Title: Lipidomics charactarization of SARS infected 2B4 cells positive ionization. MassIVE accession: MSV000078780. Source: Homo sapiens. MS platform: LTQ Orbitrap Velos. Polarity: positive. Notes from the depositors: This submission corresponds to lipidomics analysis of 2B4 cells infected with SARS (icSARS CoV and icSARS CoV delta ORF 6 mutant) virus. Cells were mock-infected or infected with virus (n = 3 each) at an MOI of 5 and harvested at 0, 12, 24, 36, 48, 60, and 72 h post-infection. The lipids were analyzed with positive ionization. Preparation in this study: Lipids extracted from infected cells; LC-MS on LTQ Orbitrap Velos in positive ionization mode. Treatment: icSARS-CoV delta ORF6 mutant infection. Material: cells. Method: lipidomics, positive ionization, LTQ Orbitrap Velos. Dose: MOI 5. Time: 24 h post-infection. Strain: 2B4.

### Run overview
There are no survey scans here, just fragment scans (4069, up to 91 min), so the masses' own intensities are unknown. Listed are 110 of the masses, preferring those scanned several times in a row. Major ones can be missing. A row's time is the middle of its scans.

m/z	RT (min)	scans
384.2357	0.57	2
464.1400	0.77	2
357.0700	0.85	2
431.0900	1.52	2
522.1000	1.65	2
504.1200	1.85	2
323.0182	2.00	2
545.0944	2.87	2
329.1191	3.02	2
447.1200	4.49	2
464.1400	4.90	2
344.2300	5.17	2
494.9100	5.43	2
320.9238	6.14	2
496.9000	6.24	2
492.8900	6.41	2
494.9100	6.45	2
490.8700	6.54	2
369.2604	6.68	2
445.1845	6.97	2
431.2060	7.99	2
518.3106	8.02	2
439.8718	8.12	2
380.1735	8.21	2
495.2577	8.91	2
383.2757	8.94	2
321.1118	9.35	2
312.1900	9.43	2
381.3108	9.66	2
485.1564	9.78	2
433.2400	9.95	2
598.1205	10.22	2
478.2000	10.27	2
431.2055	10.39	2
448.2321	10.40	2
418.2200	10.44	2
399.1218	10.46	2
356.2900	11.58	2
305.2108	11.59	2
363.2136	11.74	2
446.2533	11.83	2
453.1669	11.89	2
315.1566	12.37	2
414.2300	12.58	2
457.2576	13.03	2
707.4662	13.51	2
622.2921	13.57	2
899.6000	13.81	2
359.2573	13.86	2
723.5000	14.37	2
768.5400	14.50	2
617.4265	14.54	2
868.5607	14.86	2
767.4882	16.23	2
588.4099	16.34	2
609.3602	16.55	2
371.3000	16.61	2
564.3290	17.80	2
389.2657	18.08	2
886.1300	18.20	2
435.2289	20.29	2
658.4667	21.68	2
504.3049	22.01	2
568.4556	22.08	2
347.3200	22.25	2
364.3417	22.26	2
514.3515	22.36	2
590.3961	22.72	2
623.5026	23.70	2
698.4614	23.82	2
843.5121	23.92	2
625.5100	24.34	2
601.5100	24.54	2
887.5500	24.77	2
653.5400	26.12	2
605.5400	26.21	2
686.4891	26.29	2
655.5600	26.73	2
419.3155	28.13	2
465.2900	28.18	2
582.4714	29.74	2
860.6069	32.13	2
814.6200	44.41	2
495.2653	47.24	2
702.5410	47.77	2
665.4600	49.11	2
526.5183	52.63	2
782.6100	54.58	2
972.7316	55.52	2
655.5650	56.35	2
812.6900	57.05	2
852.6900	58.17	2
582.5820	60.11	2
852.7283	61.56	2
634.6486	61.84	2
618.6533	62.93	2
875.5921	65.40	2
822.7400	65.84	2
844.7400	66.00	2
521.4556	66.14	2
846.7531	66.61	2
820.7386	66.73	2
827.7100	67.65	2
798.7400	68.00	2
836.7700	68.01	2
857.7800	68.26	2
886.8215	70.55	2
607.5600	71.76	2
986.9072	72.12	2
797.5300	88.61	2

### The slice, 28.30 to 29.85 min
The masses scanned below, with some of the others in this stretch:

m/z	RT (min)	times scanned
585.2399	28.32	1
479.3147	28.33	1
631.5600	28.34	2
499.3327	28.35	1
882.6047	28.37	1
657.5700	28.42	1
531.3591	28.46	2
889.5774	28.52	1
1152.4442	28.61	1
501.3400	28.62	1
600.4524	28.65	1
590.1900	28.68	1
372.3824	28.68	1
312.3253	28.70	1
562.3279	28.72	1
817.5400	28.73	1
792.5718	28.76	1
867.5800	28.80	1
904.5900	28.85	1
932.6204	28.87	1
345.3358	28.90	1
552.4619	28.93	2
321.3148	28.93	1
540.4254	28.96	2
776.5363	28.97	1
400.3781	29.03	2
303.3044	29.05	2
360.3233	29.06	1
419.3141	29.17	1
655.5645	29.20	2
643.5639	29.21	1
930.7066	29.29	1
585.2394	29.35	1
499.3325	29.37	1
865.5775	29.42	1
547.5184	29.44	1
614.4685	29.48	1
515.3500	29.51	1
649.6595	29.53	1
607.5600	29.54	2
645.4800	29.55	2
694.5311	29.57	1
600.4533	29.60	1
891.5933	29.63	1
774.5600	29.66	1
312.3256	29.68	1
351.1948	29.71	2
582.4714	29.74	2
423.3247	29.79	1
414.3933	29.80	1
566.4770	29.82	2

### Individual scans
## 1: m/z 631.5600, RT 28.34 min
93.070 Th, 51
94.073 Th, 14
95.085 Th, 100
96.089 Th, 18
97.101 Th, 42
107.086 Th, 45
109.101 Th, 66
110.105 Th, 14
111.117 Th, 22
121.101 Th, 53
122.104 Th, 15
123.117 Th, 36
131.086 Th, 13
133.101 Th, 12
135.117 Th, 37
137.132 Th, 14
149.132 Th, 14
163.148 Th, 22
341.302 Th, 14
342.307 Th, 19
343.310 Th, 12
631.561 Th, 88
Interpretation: Fragments with one fitting formula: 163.148 C12H19+, 149.132 C11H17+, 137.132 C10H17+, 135.117 C10H15+, 133.101 C10H13+, 131.086 C10H11+, 123.117 C9H15+, 121.101 C9H13+, 111.117 C8H15+, 109.101 C8H13+, 107.086 C8H11+, 97.101 C7H13+, 95.085 C7H11+, 93.070 C7H9+. Formula candidates: C36H75N2O6+ 0.12.

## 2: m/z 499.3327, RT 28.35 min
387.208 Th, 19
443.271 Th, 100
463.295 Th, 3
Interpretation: Neutral losses: C4H8 to 443.271. Formula candidates: C31H48O3P+ 0.10.

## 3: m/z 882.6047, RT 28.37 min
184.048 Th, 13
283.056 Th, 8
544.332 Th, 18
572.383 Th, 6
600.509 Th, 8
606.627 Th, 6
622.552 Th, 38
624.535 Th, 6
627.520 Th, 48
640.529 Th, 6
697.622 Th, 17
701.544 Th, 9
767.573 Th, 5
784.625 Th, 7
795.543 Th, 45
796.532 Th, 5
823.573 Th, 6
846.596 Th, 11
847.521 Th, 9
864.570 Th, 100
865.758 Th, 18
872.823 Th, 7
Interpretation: Best ion formula, uncertain: C45H89NO13P+. Likely class: Glycerophospholipids. Another ion of the same compound would help confirm this.
Peaks: m/z 864.570 C45H85O13P+• | m/z 796.532 C40H79NO12P+ (C5H10O lost) | m/z 795.543 C44H78NO9P+• | m/z 640.529 C34H75NO7P+ | m/z 627.520 C37H71O7+ | m/z 622.552 C35H77NO5P+ | m/z 600.509 C35H71NO4P+

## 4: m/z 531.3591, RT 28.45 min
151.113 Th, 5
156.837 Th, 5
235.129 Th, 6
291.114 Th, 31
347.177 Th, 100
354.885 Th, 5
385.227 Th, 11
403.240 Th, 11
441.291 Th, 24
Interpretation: Likely formula C32H51O4P ([M+H]+, ion C32H52O4P+). Likely class: Benzene and substituted derivatives.
Peaks: m/z 403.240 C24H36O3P+ (C8H16O lost) | m/z 347.177 C20H28O3P+ (C12H24O lost) | m/z 291.114 C16H20O3P+
Candidates for C32H51O4P [M+H]+, with the chance of each: CC(C)(C)c1ccc(OP(OCCCCO)Oc2ccc(C(C)(C)C)cc2C(C)(C)C)c(C(C)(C)C)c1 (in silico), p=0.15 | something else, p=0.85

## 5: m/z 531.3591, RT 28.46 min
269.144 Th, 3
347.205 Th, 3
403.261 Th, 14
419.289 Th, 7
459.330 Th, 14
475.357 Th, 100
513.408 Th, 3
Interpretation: Best ion formula, uncertain: C32H52O4P+. This scan alone may not settle the call. Some main peaks are unassigned, so the spectrum may be mixed.

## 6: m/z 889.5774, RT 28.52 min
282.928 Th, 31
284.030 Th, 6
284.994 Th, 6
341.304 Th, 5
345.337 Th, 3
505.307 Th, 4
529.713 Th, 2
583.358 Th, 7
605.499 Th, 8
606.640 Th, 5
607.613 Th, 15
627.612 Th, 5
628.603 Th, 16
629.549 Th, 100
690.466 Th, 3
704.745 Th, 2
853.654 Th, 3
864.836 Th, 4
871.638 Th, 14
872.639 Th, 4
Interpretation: Probably PI 38:3, C47H85O13P, as [M+H]+.
Peaks: m/z 629.549 C41H73O4+ | m/z 605.499 C34H69O8+ | m/z 583.358 C28H56O10P+ | m/z 341.304 C21H41O3+

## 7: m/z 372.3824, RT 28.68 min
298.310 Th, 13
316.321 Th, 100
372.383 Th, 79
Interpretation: Ion formula C23H50NO2+; adduct and structure open.
Peaks: m/z 372.383 precursor | m/z 316.321 C19H42NO2+ (C4H8 lost) | m/z 298.310 C19H40NO+ (C4H10O lost)

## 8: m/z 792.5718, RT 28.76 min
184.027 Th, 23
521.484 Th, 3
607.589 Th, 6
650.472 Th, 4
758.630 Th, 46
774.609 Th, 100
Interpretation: Best ion formula, uncertain: C42H83NO10P+. This scan alone may not settle the call. Some main peaks are unassigned, so the spectrum may be mixed.

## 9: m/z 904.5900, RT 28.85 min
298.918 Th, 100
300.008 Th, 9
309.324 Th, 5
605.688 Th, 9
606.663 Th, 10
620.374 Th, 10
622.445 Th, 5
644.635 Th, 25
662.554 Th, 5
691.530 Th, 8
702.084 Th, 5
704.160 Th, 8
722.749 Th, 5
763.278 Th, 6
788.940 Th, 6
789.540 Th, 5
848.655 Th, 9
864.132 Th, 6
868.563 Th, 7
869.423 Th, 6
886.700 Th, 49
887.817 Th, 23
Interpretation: Best ion formula, uncertain: C47H87NO13P+. Some main peaks are unassigned, so the spectrum may be mixed.

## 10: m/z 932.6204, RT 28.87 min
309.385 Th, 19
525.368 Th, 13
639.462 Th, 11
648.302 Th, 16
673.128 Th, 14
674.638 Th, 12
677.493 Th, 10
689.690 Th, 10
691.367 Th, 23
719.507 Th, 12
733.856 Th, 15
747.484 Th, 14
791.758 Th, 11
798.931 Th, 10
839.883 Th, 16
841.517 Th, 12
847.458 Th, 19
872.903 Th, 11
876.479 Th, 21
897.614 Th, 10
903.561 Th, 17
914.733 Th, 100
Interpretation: Best ion formula, uncertain: C49H91NO13P+. Some main peaks are unassigned, so the spectrum may be mixed.

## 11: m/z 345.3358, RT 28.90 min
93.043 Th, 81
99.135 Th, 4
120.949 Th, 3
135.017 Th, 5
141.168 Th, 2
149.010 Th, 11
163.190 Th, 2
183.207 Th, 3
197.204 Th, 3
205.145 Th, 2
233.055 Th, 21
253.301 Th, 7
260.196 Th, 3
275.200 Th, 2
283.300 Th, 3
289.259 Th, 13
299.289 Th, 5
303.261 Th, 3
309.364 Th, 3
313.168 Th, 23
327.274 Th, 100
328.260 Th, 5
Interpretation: Best ion formula, uncertain: C21H45O3+. This scan alone may not settle the call. Some main peaks are unassigned, so the spectrum may be mixed.

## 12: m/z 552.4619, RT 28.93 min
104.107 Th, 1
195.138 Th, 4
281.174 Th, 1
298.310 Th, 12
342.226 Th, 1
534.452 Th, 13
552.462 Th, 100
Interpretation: Best ion formula, uncertain: C33H62NO5+. This scan alone may not settle the call.
Peaks: m/z 552.462 precursor | m/z 534.452 C33H60NO4+ (H2O lost) | m/z 342.226 C18H32NO5+ | m/z 298.310 C19H40NO+ | m/z 281.174 C16H25O4+ | m/z 195.138 C12H19O2+ | m/z 104.107 C5H14NO+

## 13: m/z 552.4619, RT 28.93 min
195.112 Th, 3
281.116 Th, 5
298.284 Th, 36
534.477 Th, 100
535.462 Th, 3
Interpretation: Best ion formula, uncertain: C33H62NO5+. This scan alone may not settle the call.

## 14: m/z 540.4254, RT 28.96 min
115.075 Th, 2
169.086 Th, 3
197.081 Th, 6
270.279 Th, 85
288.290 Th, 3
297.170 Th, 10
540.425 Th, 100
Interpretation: Best ion formula, uncertain: C31H58NO6+. This scan alone may not settle the call.
Peaks: m/z 540.425 precursor | m/z 297.170 C16H25O5+ | m/z 270.279 C17H36NO+ | m/z 197.081 C10H13O4+

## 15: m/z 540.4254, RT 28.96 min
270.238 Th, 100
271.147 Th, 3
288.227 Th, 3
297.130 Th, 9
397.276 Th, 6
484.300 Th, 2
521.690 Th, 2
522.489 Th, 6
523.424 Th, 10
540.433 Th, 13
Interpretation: Best ion formula, uncertain: C31H58NO6+. This scan alone may not settle the call. Some main peaks are unassigned, so the spectrum may be mixed.

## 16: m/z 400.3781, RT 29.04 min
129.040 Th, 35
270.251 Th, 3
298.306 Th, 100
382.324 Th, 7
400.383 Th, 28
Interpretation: Best ion formula, uncertain: C24H50NO3+. This scan alone may not settle the call. Some main peaks are unassigned, so the spectrum may be mixed.

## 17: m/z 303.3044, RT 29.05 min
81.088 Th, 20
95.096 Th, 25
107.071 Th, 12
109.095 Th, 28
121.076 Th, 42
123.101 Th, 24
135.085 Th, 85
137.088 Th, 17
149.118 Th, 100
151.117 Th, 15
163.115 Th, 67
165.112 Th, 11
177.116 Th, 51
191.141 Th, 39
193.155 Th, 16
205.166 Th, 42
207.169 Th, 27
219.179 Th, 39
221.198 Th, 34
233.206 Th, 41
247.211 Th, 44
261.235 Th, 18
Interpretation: Ion formula C22H39+; adduct and structure open. This scan alone may not settle the call. Some main peaks are unassigned, so the spectrum may be mixed.

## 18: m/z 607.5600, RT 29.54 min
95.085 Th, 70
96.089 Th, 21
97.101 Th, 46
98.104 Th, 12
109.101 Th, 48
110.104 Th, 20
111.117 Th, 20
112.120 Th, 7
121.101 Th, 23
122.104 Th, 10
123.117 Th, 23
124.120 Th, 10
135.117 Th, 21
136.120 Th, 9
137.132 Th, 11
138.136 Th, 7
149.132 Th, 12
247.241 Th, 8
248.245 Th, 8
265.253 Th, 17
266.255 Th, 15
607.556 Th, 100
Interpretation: Fragments with one fitting formula: 149.132 C11H17+, 137.132 C10H17+, 135.117 C10H15+, 123.117 C9H15+, 121.101 C9H13+, 111.117 C8H15+, 109.101 C8H13+, 97.101 C7H13+, 95.085 C7H11+.

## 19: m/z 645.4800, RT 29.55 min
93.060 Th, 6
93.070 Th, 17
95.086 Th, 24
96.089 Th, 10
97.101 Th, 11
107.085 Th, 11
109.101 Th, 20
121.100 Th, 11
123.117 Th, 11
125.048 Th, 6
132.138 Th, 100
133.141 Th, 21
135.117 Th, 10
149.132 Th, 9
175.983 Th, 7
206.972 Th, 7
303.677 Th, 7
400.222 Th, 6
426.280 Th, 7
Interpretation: Fragments with one fitting formula: 149.132 C11H17+, 135.117 C10H15+, 132.138 C7H18NO+, 123.117 C9H15+, 121.100 C9H13+, 109.101 C8H13+, 107.085 C8H11+, 97.101 C7H13+, 95.086 C7H11+, 93.070 C7H9+.

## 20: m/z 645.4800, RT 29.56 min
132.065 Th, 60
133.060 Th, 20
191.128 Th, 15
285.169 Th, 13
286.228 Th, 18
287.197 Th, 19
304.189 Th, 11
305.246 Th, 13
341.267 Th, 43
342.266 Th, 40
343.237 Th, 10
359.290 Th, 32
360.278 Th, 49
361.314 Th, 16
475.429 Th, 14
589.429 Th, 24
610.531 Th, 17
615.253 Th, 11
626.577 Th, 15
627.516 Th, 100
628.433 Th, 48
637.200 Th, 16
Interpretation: Not annotated.

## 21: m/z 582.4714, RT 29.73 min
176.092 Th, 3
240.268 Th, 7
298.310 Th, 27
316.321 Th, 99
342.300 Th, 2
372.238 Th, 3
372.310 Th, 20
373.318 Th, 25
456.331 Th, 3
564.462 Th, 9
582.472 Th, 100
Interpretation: Best formula C34H63NO6 as [M+H]+; not identified further.
Peaks: m/z 582.472 precursor | m/z 564.462 C34H62NO5+ (H2O lost) | m/z 372.310 C21H42NO4+ | m/z 316.321 C19H42NO2+ | m/z 298.310 C19H40NO+ | m/z 240.268 C16H34N+

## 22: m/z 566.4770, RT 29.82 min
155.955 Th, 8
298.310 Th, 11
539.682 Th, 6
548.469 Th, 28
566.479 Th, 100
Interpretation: Best ion formula, uncertain: C34H64NO5+.
Peaks: m/z 566.479 precursor | m/z 548.469 C34H62NO4+ (H2O lost) | m/z 298.310 C19H40NO+

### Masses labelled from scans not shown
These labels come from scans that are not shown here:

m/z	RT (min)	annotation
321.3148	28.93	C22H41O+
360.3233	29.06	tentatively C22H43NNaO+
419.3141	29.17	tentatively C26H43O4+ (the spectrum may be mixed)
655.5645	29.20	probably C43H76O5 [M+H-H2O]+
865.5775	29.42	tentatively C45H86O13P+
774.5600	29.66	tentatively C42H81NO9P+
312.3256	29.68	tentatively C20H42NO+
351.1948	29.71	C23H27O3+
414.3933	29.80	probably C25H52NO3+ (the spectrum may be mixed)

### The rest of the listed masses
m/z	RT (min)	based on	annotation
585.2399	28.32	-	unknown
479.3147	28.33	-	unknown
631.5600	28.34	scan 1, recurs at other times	unknown (perhaps background, or a peak's tail)
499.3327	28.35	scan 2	unknown
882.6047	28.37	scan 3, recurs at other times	tentatively C45H89NO13P+ (perhaps background, or a peak's tail)
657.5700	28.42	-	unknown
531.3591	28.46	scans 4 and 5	probably C32H51O4P [M+H]+
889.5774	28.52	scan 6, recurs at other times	likely PI 38:3, C47H85O13P [M+H]+ (perhaps background, or a peak's tail)
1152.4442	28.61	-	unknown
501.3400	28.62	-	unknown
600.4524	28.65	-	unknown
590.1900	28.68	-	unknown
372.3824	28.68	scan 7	C23H50NO2+
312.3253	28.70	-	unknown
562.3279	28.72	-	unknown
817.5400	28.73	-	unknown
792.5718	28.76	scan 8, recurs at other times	tentatively C42H83NO10P+ (the spectrum may be mixed) (perhaps background, or a peak's tail)
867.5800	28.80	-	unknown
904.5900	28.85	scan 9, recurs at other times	tentatively C47H87NO13P+ (the spectrum may be mixed) (perhaps background, or a peak's tail)
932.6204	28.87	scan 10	tentatively C49H91NO13P+ (the spectrum may be mixed)
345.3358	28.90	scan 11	tentatively C21H45O3+ (the spectrum may be mixed)
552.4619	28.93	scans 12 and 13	tentatively C33H62NO5+
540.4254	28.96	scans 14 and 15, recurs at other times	tentatively C31H58NO6+ (perhaps background, or a peak's tail)
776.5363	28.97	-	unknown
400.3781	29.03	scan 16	tentatively C24H50NO3+ (the spectrum may be mixed)
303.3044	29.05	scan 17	probably C22H39+ (the spectrum may be mixed)
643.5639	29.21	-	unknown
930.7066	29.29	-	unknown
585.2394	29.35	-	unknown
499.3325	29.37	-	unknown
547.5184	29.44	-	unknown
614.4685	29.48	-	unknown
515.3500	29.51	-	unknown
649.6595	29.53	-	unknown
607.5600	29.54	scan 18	unknown
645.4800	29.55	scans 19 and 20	unknown
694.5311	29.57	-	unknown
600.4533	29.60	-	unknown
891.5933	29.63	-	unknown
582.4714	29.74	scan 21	probably C34H63NO6 [M+H]+
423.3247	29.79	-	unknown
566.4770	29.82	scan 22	tentatively C34H64NO5+